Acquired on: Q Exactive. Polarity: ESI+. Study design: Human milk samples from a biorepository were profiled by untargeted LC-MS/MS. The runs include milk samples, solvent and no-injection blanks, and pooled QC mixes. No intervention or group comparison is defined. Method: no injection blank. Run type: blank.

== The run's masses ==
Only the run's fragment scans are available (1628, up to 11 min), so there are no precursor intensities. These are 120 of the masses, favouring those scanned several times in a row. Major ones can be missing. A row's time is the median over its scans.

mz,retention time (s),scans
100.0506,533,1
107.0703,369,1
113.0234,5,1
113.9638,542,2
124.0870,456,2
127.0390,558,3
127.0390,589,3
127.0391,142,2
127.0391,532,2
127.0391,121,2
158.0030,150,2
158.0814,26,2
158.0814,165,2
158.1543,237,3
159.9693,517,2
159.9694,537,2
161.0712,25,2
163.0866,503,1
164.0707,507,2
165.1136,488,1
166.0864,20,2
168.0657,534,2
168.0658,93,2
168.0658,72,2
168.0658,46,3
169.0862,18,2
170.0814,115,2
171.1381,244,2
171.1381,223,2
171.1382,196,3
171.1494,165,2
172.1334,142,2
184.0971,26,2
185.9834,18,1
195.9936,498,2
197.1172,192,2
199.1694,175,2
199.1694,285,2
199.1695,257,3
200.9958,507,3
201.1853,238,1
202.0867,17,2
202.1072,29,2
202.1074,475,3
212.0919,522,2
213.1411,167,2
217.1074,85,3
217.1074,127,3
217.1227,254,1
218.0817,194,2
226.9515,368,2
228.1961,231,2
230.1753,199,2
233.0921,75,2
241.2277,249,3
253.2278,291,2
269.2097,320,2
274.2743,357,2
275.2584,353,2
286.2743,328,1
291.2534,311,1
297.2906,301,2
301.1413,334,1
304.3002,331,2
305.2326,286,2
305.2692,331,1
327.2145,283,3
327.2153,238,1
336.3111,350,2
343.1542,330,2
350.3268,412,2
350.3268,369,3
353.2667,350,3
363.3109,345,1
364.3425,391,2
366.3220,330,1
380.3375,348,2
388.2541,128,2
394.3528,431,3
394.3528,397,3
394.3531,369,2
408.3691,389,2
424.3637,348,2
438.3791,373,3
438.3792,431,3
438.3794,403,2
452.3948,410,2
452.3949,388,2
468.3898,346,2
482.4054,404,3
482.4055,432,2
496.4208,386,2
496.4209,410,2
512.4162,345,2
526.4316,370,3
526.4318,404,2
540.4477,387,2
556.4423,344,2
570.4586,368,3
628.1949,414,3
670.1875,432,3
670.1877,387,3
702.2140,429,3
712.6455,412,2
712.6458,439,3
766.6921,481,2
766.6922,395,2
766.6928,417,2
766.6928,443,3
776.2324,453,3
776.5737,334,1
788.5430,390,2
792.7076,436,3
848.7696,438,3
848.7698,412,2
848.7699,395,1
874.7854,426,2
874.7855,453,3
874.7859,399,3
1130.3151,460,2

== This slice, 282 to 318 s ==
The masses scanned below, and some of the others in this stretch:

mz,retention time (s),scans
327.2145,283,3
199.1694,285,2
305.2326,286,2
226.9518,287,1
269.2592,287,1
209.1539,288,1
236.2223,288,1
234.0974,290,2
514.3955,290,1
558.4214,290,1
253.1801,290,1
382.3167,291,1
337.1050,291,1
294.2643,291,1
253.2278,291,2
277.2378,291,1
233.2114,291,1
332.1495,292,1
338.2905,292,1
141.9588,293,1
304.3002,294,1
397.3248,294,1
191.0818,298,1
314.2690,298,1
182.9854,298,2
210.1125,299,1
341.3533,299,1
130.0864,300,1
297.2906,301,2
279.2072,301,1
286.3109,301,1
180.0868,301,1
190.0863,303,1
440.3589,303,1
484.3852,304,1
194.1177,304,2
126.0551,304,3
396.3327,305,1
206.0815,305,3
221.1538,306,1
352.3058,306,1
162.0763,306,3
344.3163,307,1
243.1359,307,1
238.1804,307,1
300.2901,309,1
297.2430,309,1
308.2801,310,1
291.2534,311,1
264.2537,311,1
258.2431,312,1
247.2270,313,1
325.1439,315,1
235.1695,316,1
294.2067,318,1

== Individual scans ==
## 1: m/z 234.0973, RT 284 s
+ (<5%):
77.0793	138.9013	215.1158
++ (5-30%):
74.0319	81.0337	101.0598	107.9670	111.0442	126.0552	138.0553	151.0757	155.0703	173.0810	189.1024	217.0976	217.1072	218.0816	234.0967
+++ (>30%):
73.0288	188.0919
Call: The ion is C9H16NO6+.
Assigned peaks: 73.0288 C3H5O2+; 81.0337 C5H5O+; 101.0598 C5H9O2+; 111.0442 C6H7O2+; 126.0552 C6H8NO2+; 138.0553 C7H8NO2+; 155.0703 C8H11O3+ (loss of CH5NO3); 173.0810 C8H13O4+ (loss of CH3NO2); 188.0919 C8H14NO4+ (loss of CH2O2); 234.0967 C9H16NO6+ (precursor)
Possible structures for C9H15NO6 [M+H]+ (probability): 2-[bis(2-formyloxyethyl)amino]ethyl formate, O=COCCN(CCOC=O)CCOC=O 17%; 2-[(1-carboxy-2-methylpropyl)amino]butanedioic acid, CC(C)C(NC(CC(=O)O)C(=O)O)C(=O)O 4%; 2-[[(1S)-1-carboxyethyl]amino]hexanedioic acid, CC(NC(CCCC(=O)O)C(=O)O)C(=O)O 3%; none of these 76%

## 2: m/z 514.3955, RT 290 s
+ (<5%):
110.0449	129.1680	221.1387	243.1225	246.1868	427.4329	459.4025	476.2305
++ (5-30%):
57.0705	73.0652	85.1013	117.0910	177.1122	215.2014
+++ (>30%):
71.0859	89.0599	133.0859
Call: Ion C25H56NO9+, likely [M+NH4]+ of C25H52O9; structure open. Class: Organooxygen compounds.
Assigned peaks: 57.0705 C4H9+; 71.0859 C5H11+; 73.0652 C4H9O+; 85.1013 C6H13+; 89.0599 C4H9O2+; 117.0910 C6H13O2+; 133.0859 C6H13O3+; 177.1122 C8H17O4+; 215.2014 C13H27O2+; 221.1387 C10H21O5+; 243.1225 C12H19O5+
Possible structures for C25H52O9 [M+NH4]+ (probability): CCCCCCCCCOCCOCCOCCOCCOCCOCCOCCOCCO 46%; CC(C)CCCCCCOCCOCCOCCOCCOCCOCCOCCOCCO (in silico) 3%; none of these 51%

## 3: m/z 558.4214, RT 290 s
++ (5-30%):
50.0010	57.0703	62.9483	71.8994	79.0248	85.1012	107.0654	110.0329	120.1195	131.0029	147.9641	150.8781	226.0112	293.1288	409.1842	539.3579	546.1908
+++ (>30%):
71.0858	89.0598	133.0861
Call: Tentatively CCCCCCCCCOCCOCCOCCOCCOCCOCCOCCOCCOCCO (C27H56O10, [M+NH4]+).
Assigned peaks: 57.0703 C4H9+; 71.0858 C5H11+; 85.1012 C6H13+; 89.0598 C4H9O2+; 133.0861 C6H13O3+
Possible structures for C27H56O10 [M+NH4]+ (probability): CCCCCCCCCOCCOCCOCCOCCOCCOCCOCCOCCOCCO 60%; none of these 40%

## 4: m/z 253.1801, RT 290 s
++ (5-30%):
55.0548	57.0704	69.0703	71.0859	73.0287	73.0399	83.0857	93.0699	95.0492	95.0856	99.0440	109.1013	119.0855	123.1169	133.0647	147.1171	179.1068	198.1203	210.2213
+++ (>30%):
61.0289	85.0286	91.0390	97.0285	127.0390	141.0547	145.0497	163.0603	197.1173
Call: Losses from the precursor: C4H8 to 197.1173. Tentative formulas, best first: C15H25O3+ 0.69. Assuming C15H25O3+: assigned ions: 197.1173 C11H17O3+, 179.1068 C11H15O2+, 147.1171 C11H15+, 141.0547 C7H9O3+, 133.0647 C9H9O+, 127.0390 C6H7O3+, 123.1169 C9H15+, 119.0855 C9H11+, 109.1013 C8H13+, 99.0440 C5H7O2+, 97.0285 C5H5O2+, 95.0856 C7H11+, 95.0492 C6H7O+, 93.0699 C7H9+, 91.0390 C3H7O3+, 85.0286 C4H5O2+, 83.0857 C6H11+, 73.0287 C3H5O2+, 71.0859 C5H11+, 69.0703 C5H9+, 61.0289 C2H5O2+, 57.0704 C4H9+, 55.0548 C4H7+. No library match.

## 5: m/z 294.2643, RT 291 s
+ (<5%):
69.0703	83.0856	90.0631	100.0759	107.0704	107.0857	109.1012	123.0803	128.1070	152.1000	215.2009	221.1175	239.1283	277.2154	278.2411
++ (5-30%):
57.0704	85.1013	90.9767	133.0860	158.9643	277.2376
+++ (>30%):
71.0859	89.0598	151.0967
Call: Ion C15H36NO4+, likely [M+NH4]+ of C15H32O4; structure open. Class: Organooxygen compounds.
Assigned peaks: 57.0704 C4H9+; 71.0859 C5H11+; 85.1013 C6H13+; 107.0704 C4H11O3+; 151.0967 C6H15O4+; 277.2376 C15H33O4+ (loss of NH3)
Possible structures for C15H32O4 [M+NH4]+ (probability): 2-[2-(2-nonoxyethoxy)ethoxy]ethanol, CCCCCCCCCOCCOCCOCCO 49%; 2-[2-[2-(7-methyloctoxy)ethoxy]ethoxy]ethanol, CC(C)CCCCCCOCCOCCOCCO 4%; 2-[2-[2-(6-methyloctoxy)ethoxy]ethoxy]ethanol, CCC(C)CCCCCOCCOCCOCCO 4%; none of these 43%

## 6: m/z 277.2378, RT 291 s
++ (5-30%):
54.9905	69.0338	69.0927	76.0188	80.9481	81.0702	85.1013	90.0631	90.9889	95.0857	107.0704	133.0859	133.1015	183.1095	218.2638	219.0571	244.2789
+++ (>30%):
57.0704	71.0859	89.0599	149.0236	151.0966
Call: Elutes with scan 5, and together they fit one molecule, C15H32O4, as [M+NH4]+ there and [M+H]+ here. Tentatively 2-[2-(2-nonoxyethoxy)ethoxy]ethanol, CCCCCCCCCOCCOCCOCCO (C15H32O4, [M+H]+). Class: Organooxygen compounds.
Assigned peaks: 57.0704 C4H9+; 69.0338 C4H5O+; 71.0859 C5H11+; 81.0702 C6H9+; 85.1013 C6H13+; 95.0857 C7H11+; 107.0704 C4H11O3+; 133.1015 C10H13+; 151.0966 C6H15O4+
Possible structures for C15H32O4 [M+H]+ (probability): 2-[2-(2-nonoxyethoxy)ethoxy]ethanol, CCCCCCCCCOCCOCCOCCO 65%; none of these 35%

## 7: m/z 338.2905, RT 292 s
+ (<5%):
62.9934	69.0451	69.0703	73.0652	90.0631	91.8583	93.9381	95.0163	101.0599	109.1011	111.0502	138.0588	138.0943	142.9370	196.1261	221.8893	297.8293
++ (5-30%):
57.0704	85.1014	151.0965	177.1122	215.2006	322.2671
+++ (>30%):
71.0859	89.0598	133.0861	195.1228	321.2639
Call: Ion C17H40NO5+, likely [M+NH4]+ of C17H36O5; structure open. Class: Organooxygen compounds.
Assigned peaks: 57.0704 C4H9+; 69.0703 C5H9+; 71.0859 C5H11+; 85.1014 C6H13+; 151.0965 C6H15O4+; 195.1228 C8H19O5+; 321.2639 C17H37O5+ (loss of NH3)
Possible structures for C17H36O5 [M+NH4]+ (probability): 2-[2-[2-(2-nonoxyethoxy)ethoxy]ethoxy]ethanol, CCCCCCCCCOCCOCCOCCOCCO 29%; 2-[2-[2-[2-(7-methyloctoxy)ethoxy]ethoxy]ethoxy]ethanol, CC(C)CCCCCCOCCOCCOCCOCCO 18%; 2-[2-[2-[2-(6-methyloctoxy)ethoxy]ethoxy]ethoxy]ethanol, CCC(C)CCCCCOCCOCCOCCOCCO 9%; none of these 44%

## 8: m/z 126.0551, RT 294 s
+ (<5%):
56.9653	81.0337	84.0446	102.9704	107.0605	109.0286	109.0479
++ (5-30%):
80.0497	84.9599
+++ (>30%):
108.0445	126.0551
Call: Ion C6H8NO2+, likely [M+H]+ of C6H7NO2; structure open. Class: Phenols.
Assigned peaks: 80.0497 C5H6N+ (loss of CH2O2); 81.0337 C5H5O+ (loss of CH3NO); 108.0445 C6H6NO+ (loss of H2O); 109.0286 C6H5O2+ (loss of NH3); 126.0551 C6H8NO2+ (precursor)
Possible structures for C6H7NO2 [M+H]+ (probability): 4-aminobenzene-1,3-diol, Nc1ccc(O)cc1O 11%; 4-Aminocatechol, Nc1ccc(O)c(O)c1 11%; 3-aminobenzene-1,2-diol, Nc1cccc(O)c1O 7%; 2-aminobenzene-1,3-diol, Nc1c(O)cccc1O 5%; aminohydroquinone, Nc1cc(O)ccc1O 4%; none of these 62%

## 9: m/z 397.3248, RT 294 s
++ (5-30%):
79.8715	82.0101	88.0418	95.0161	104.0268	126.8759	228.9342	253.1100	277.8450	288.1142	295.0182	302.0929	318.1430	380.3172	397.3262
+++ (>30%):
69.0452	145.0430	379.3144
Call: Losses from the precursor: H2O to 379.3144. Small ions: 69.0452 C3H5N2+. Tentative formulas, best first: C23H45N2OS+ 0.15. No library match.

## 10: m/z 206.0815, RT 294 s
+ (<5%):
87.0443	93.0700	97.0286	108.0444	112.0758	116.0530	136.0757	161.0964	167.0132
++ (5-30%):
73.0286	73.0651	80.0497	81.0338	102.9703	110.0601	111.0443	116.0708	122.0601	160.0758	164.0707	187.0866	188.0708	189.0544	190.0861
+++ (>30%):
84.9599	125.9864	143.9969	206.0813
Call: Ion formula probably C11H12NO3+. This spectrum alone may not be enough to confirm it. Some main peaks are unassigned, so the spectrum may be mixed.

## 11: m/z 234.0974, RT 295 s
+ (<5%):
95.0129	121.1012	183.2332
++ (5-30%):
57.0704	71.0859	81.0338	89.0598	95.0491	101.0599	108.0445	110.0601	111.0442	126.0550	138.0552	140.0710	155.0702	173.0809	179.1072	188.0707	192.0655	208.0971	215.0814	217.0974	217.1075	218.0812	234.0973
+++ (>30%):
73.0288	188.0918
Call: The ion is C9H16NO6+.
Assigned peaks: 57.0704 C4H9+; 71.0859 C5H11+; 73.0288 C3H5O2+; 81.0338 C5H5O+; 89.0598 C4H9O2+; 95.0129 C5H3O2+; 95.0491 C6H7O+; 101.0599 C5H9O2+; 108.0445 C6H6NO+; 110.0601 C6H8NO+; 111.0442 C6H7O2+; 126.0550 C6H8NO2+; 138.0552 C7H8NO2+; 140.0710 C7H10NO2+ (loss of C2H6O4); 155.0702 C8H11O3+ (loss of CH5NO3); 173.0809 C8H13O4+ (loss of CH3NO2); 188.0918 C8H14NO4+ (loss of CH2O2); 234.0973 C9H16NO6+ (precursor)
Possible structures for C9H15NO6 [M+H]+ (probability): 2-[bis(2-formyloxyethyl)amino]ethyl formate, O=COCCN(CCOC=O)CCOC=O 16%; 2-[(1-carboxy-2-methylpropyl)amino]butanedioic acid, CC(C)C(NC(CC(=O)O)C(=O)O)C(=O)O 4%; 2-[[(1S)-1-carboxyethyl]amino]hexanedioic acid, CC(NC(CCCC(=O)O)C(=O)O)C(=O)O 3%; none of these 77%

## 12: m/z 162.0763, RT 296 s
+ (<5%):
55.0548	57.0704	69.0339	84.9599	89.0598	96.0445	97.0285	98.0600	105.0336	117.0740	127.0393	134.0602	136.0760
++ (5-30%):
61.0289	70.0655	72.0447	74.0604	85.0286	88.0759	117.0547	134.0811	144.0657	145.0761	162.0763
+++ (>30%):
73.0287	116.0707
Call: The ion is C6H12NO4+.
Assigned peaks: 61.0289 C2H5O2+; 69.0339 C4H5O+ (loss of C2H7NO3); 70.0655 C4H8N+ (loss of C2H4O4); 72.0447 C3H6NO+ (loss of C3H6O3); 73.0287 C3H5O2+ (loss of C3H7NO2); 74.0604 C3H8NO+ (loss of C3H4O3); 85.0286 C4H5O2+ (loss of C2H7NO2); 88.0759 C4H10NO+ (loss of C2H2O3); 116.0707 C5H10NO2+ (loss of CH2O2); 117.0547 C5H9O3+ (loss of CH3NO); 134.0811 C5H12NO3+ (loss of CO); 144.0657 C6H10NO3+ (loss of H2O); 162.0763 C6H12NO4+ (precursor)

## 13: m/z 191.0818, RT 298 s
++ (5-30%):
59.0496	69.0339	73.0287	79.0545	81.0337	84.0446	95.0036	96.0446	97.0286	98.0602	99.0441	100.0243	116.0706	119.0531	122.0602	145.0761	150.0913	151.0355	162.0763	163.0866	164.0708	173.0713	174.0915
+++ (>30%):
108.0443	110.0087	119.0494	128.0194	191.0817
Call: Ion C10H11N2O2+, likely [M+H]+ of C10H10N2O2; structure open.
Assigned peaks: 59.0496 C3H7O+; 69.0339 C4H5O+; 73.0287 C3H5O2+; 79.0545 C6H7+; 81.0337 C5H5O+; 84.0446 C4H6NO+; 96.0446 C5H6NO+ (loss of C5H5NO); 97.0286 C5H5O2+ (loss of C5H6N2); 98.0602 C5H8NO+ (loss of C5H3NO); 99.0441 C5H7O2+ (loss of C5H4N2); 108.0443 C6H6NO+ (loss of C4H5NO); 119.0494 C8H7O+ (loss of C2H4N2O); 122.0602 C7H8NO+ (loss of C3H3NO); 145.0761 C9H9N2+ (loss of CH2O2); 163.0866 C9H11N2O+ (loss of CO); 164.0708 C9H10NO2+ (loss of HCN); 173.0713 C10H9N2O+ (loss of H2O); 191.0817 C10H11N2O2+ (precursor)

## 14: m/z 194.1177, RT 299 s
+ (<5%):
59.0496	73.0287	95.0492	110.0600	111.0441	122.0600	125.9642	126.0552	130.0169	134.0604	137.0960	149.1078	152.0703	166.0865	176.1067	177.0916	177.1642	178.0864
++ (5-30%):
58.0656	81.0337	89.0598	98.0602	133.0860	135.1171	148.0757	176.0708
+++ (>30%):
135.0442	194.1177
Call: The ion is C11H16NO2+.
Assigned peaks: 58.0656 C3H8N+; 59.0496 C3H7O+; 73.0287 C3H5O2+; 81.0337 C5H5O+; 95.0492 C6H7O+ (loss of C5H9NO); 98.0602 C5H8NO+ (loss of C6H8O); 110.0600 C6H8NO+ (loss of C5H8O); 111.0441 C6H7O2+ (loss of C5H9N); 122.0600 C7H8NO+ (loss of C4H8O); 126.0552 C6H8NO2+ (loss of C5H8); 134.0604 C8H8NO+ (loss of C3H8O); 135.0442 C8H7O2+ (loss of C3H9N); 135.1171 C10H15+ (loss of CHNO2); 137.0960 C9H13O+ (loss of C2H3NO); 148.0757 C9H10NO+ (loss of C2H6O); 152.0703 C8H10NO2+ (loss of C3H6); 166.0865 C9H12NO2+ (loss of C2H4); 176.1067 C11H14NO+ (loss of H2O); 177.0916 C11H13O2+ (loss of NH3); 178.0864 C10H12NO2+ (loss of CH4); 194.1177 C11H16NO2+ (precursor)
Possible structures (probability): (3-carboxyphenyl)methyl-trimethylazanium, C[N+](C)(C)Cc1cccc(C(=O)O)c1 as [M]+ 21%; (4-carboxyphenyl)methyl-trimethylazanium, C[N+](C)(C)Cc1ccc(C(=O)O)cc1 as [M]+ 15%; 1,3-Benzodioxolylbutanamine, CCC(N)Cc1ccc2c(c1)OCO2 as [M+H]+ 8%; C[N+](C)(C)Cc1ccc2c(c1)OCO2 as [M]+ (in silico) 3%; none of these 53%

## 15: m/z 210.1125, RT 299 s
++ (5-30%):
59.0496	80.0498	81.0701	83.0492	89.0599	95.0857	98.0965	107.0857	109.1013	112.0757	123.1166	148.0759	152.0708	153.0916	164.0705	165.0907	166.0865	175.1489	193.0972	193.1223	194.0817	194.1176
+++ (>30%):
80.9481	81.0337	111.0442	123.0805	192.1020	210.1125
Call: The ion is C11H16NO3+.
Assigned peaks: 59.0496 C3H7O+; 81.0337 C5H5O+; 81.0701 C6H9+; 83.0492 C5H7O+; 95.0857 C7H11+; 107.0857 C8H11+; 109.1013 C8H13+; 111.0442 C6H7O2+ (loss of C5H9NO); 123.0805 C8H11O+ (loss of C3H5NO2); 123.1166 C9H15+ (loss of C2HNO3); 152.0708 C8H10NO2+ (loss of C3H6O); 153.0916 C9H13O2+ (loss of C2H3NO); 164.0705 C9H10NO2+ (loss of C2H6O); 165.0907 C10H13O2+ (loss of CH3NO); 166.0865 C9H12NO2+ (loss of C2H4O); 192.1020 C11H14NO2+ (loss of H2O); 194.0817 C10H12NO3+ (loss of CH4); 210.1125 C11H16NO3+ (precursor)

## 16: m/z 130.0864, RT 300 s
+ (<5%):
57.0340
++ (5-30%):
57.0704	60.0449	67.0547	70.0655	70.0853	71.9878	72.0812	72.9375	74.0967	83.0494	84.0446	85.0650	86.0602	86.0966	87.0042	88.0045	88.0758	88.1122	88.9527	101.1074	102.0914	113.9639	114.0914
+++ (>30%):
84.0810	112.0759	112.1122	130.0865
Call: The ion is C6H12NO2+.
Assigned peaks: 57.0340 C3H5O+ (loss of C3H7NO); 57.0704 C4H9+ (loss of C2H3NO2); 60.0449 C2H6NO+ (loss of C4H6O); 67.0547 C5H7+ (loss of CH5NO2); 70.0655 C4H8N+ (loss of C2H4O2); 72.0812 C4H10N+ (loss of C2H2O2); 74.0967 C4H12N+ (loss of C2O2); 83.0494 C5H7O+ (loss of CH5NO); 84.0446 C4H6NO+ (loss of C2H6O); 84.0810 C5H10N+ (loss of CH2O2); 85.0650 C5H9O+ (loss of CH3NO); 86.0602 C4H8NO+ (loss of C2H4O); 86.0966 C5H12N+ (loss of CO2); 88.0758 C4H10NO+ (loss of C2H2O); 102.0914 C5H12NO+ (loss of CO); 112.0759 C6H10NO+ (loss of H2O); 130.0865 C6H12NO2+ (precursor)
Possible structures for C6H11NO2 [M+H]+ (probability): Nipecotic acid, O=C(O)C1CCCNC1 6%; N-[(2S)-1-hydroxy-3-methylbut-3-en-2-yl]formamide, C=C(C)C(CO)NC=O 5%; 3-hydroxy-3-methylpiperidin-2-one, CC1(O)CCCNC1=O 4%; none of these 85%

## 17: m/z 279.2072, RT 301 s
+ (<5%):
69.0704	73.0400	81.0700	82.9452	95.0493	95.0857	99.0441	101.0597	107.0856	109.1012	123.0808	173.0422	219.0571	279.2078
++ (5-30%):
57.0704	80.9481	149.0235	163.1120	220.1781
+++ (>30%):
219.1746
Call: Ion C16H27N2O2+, likely [M+H]+ of C16H26N2O2; structure open. Class: Benzene and substituted derivatives.
Assigned peaks: 57.0704 C4H9+; 95.0857 C7H11+; 163.1120 C11H15O+; 219.1746 C15H23O+ (loss of CH4N2O); 279.2078 C16H27N2O2+ (precursor)

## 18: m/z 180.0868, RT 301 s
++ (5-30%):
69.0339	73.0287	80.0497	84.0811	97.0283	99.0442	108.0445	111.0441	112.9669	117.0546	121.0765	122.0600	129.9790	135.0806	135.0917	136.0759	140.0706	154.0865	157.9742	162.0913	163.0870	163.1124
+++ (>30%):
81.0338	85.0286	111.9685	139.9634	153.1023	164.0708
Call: Ion formula probably C6H14NO5+. Some main peaks are unassigned, so the spectrum may be mixed.

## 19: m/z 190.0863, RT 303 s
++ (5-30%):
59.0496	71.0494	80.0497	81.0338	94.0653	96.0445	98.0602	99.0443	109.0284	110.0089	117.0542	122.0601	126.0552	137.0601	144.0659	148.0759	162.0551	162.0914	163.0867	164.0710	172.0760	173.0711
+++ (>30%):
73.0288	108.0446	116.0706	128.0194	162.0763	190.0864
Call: Ion formula probably C11H12NO2+.
Assigned peaks: 59.0496 C3H7O+; 71.0494 C4H7O+; 73.0288 C3H5O2+; 80.0497 C5H6N+; 81.0338 C5H5O+; 94.0653 C6H8N+ (loss of C5H4O2); 96.0445 C5H6NO+ (loss of C6H6O); 98.0602 C5H8NO+ (loss of C6H4O); 99.0443 C5H7O2+ (loss of C6H5N); 108.0446 C6H6NO+ (loss of C5H6O); 109.0284 C6H5O2+ (loss of C5H7N); 122.0601 C7H8NO+ (loss of C4H4O); 126.0552 C6H8NO2+ (loss of C5H4); 137.0601 C8H9O2+ (loss of C3H3N); 148.0759 C9H10NO+ (loss of C2H2O); 162.0551 C9H8NO2+ (loss of C2H4); 162.0914 C10H12NO+ (loss of CO); 164.0710 C9H10NO2+ (loss of C2H2); 172.0760 C11H10NO+ (loss of H2O); 190.0864 C11H12NO2+ (precursor)

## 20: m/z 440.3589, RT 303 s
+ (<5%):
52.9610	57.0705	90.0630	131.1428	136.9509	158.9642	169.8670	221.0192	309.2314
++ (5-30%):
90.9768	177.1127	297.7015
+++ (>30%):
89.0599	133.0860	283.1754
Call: Ion C22H50NO7+, likely [M+NH4]+ of C22H46O7; structure open. Class: Organooxygen compounds.
Assigned peaks: 89.0599 C4H9O2+; 133.0860 C6H13O3+; 177.1127 C8H17O4+; 283.1754 C12H27O7+
Possible structures for C22H46O7 [M+NH4]+ (probability): CCCCCCCCC(C)OCCOCCOCCOCCOCCOCCO (in silico) 10%; CCCCCC(CCCC)OCCOCCOCCOCCOCCOCCO 8%; CCCCCCC(CCC)OCCOCCOCCOCCOCCOCCO 6%; CCCCCCCCCCOCCOCCOCCOCCOCCOCCO 4%; CCCCCCCC(CC)OCCOCCOCCOCCOCCOCCO (in silico) 4%; none of these 68%

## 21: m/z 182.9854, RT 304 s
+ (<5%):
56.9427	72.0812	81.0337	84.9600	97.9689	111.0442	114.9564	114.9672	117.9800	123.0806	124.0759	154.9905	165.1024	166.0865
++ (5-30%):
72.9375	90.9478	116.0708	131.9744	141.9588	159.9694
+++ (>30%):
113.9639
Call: Likely inorganic or metal-containing ion.

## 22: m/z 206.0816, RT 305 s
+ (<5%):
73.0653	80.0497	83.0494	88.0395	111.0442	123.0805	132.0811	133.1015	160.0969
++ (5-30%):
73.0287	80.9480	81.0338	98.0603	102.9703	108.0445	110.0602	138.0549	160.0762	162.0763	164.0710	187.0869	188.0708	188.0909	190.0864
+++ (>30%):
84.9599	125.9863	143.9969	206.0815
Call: Ion formula probably C11H12NO3+. This spectrum alone may not be enough to confirm it. Some main peaks are unassigned, so the spectrum may be mixed.

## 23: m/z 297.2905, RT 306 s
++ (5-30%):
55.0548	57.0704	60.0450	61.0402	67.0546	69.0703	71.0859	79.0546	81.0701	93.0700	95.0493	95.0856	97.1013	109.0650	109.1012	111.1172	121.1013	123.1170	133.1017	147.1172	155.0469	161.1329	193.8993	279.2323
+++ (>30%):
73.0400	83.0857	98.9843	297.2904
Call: Ion C18H37N2O+, likely [M+H]+ of C18H36N2O; structure open. This scan alone may not settle the call.
Assigned peaks: 55.0548 C4H7+; 57.0704 C4H9+; 60.0450 C2H6NO+; 67.0546 C5H7+; 69.0703 C5H9+; 71.0859 C5H11+; 73.0400 C2H5N2O+; 79.0546 C6H7+; 81.0701 C6H9+; 83.0857 C6H11+; 93.0700 C7H9+; 95.0493 C6H7O+; 95.0856 C7H11+; 97.1013 C7H13+; 109.0650 C7H9O+; 109.1012 C8H13+; 111.1172 C8H15+; 121.1013 C9H13+; 123.1170 C9H15+; 133.1017 C10H13+; 147.1172 C11H15+; 161.1329 C12H17+; 297.2904 C18H37N2O+ (precursor)
Possible structures for C18H36N2O [M+H]+ (probability): [(Z)-heptadec-8-enyl]urea, CCCCCCCCC=CCCCCCCCNC(N)=O 25%; none of these 75%

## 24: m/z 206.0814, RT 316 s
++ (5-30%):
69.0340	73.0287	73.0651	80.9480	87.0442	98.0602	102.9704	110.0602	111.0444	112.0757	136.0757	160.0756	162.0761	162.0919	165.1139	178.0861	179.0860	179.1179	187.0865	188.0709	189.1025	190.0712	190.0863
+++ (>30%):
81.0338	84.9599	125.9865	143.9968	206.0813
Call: Ion formula probably C11H12NO3+. This spectrum alone may not be enough to confirm it.

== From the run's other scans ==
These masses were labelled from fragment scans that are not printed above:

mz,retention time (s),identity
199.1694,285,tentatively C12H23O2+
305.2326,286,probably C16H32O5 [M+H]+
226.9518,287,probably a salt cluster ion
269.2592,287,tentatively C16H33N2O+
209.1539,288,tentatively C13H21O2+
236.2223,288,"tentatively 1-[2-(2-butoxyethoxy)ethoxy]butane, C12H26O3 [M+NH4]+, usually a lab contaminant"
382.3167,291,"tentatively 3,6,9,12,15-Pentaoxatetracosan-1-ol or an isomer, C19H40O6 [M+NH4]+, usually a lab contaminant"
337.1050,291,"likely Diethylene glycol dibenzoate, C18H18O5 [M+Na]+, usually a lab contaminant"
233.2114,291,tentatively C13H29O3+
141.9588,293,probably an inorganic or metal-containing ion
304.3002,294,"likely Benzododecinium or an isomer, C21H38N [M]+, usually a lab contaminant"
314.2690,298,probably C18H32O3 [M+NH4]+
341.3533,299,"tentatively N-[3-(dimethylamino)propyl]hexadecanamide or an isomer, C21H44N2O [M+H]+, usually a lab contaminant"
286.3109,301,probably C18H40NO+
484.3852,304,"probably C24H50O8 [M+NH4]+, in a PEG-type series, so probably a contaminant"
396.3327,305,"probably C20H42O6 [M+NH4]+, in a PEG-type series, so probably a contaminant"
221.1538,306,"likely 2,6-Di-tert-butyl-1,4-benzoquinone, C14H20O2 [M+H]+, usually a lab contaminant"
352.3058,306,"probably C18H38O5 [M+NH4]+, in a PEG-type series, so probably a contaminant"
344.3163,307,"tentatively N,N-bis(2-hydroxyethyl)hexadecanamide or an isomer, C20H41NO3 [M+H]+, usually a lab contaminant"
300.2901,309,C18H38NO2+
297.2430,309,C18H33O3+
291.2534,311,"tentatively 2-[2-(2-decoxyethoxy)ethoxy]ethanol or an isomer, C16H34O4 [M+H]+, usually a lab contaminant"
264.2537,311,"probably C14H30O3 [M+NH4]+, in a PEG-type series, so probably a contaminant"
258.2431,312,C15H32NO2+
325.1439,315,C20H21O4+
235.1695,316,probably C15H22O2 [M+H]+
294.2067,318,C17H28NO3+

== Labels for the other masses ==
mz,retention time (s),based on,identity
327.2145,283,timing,probably [M+Na]+ of the molecule that gives 305.2326 (C16H32O5)
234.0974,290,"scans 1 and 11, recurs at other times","C9H16NO6+ (perhaps background, or a peak's tail)"
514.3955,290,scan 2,probably C25H52O9 [M+NH4]+
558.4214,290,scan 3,"tentatively CCCCCCCCCOCCOCCOCCOCCOCCOCCOCCOCCOCCO, C27H56O10 [M+NH4]+, usually a lab contaminant"
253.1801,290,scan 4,unknown
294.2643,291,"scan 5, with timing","probably [M+NH4]+ of the molecule that gives 277.2378 (tentatively 2-[2-(2-nonoxyethoxy)ethoxy]ethanol), usually a lab contaminant"
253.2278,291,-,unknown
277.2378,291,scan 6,"tentatively 2-[2-(2-nonoxyethoxy)ethoxy]ethanol, C15H32O4 [M+H]+, usually a lab contaminant"
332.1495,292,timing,"probably [M+NH4]+ of the molecule that gives 337.1050 (likely Diethylene glycol dibenzoate), usually a lab contaminant"
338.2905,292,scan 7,probably C17H36O5 [M+NH4]+
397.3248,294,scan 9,unknown
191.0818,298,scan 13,probably C10H10N2O2 [M+H]+
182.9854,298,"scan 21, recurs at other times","probably an inorganic or metal-containing ion (perhaps background, or a peak's tail)"
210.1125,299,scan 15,C11H16NO3+
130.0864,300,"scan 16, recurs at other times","C6H12NO2+ (perhaps background, or a peak's tail)"
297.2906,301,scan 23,probably C18H36N2O [M+H]+
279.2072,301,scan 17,probably C16H26N2O2 [M+H]+
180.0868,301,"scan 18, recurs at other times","tentatively C6H14NO5+ (the spectrum may be mixed) (perhaps background, or a peak's tail)"
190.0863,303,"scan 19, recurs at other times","tentatively C11H12NO2+ (perhaps background, or a peak's tail)"
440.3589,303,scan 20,"probably C22H46O7 [M+NH4]+, in a PEG-type series, so probably a contaminant"
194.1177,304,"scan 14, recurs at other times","C11H16NO2+ (perhaps background, or a peak's tail)"
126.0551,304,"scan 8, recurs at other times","probably C6H7NO2 [M+H]+ (perhaps background, or a peak's tail)"
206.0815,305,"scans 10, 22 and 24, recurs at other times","tentatively C11H12NO3+ (the spectrum may be mixed) (perhaps background, or a peak's tail)"
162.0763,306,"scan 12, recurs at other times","C6H12NO4+ (perhaps background, or a peak's tail)"
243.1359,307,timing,"probably [M+Na]+ of the molecule that gives 221.1538 (likely 2,6-Di-tert-butyl-1,4-benzoquinone), usually a lab contaminant"
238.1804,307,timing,"probably [M+NH4]+ of the molecule that gives 221.1538 (likely 2,6-Di-tert-butyl-1,4-benzoquinone), usually a lab contaminant"
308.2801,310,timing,"probably [M+NH4]+ of the molecule that gives 291.2534 (tentatively 2-[2-(2-decoxyethoxy)ethoxy]ethanol or an isomer), usually a lab contaminant"
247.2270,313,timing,"probably [M+H]+ of the molecule that gives 264.2537 (C14H30O3), in a PEG-type series, so probably a contaminant"

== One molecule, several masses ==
- At 286 s, 2 masses probably come from one molecule, C16H32O5: 305.2326 [M+H]+ and 327.2145 [M+Na]+.
- At 291 s, 2 masses probably come from one molecule, likely Diethylene glycol dibenzoate (C18H18O5), usually a lab contaminant: 337.1050 [M+Na]+ and 332.1495 [M+NH4]+.
- At 291 s, 2 masses probably come from one molecule, tentatively 2-[2-(2-nonoxyethoxy)ethoxy]ethanol (C15H32O4), usually a lab contaminant: 277.2378 [M+H]+ and 294.2643 [M+NH4]+.
- At 306 s, 3 masses probably come from one molecule, likely 2,6-Di-tert-butyl-1,4-benzoquinone (C14H20O2), usually a lab contaminant: 221.1538 [M+H]+, 243.1359 [M+Na]+ and 238.1804 [M+NH4]+.
- At 311 s, 2 masses probably come from one molecule, tentatively 2-[2-(2-decoxyethoxy)ethoxy]ethanol or an isomer (C16H34O4), usually a lab contaminant: 291.2534 [M+H]+ and 308.2801 [M+NH4]+.
- At 311 s, 2 masses probably come from one molecule, C14H30O3, in a PEG-type series, so probably a contaminant: 264.2537 [M+NH4]+ and 247.2270 [M+H]+.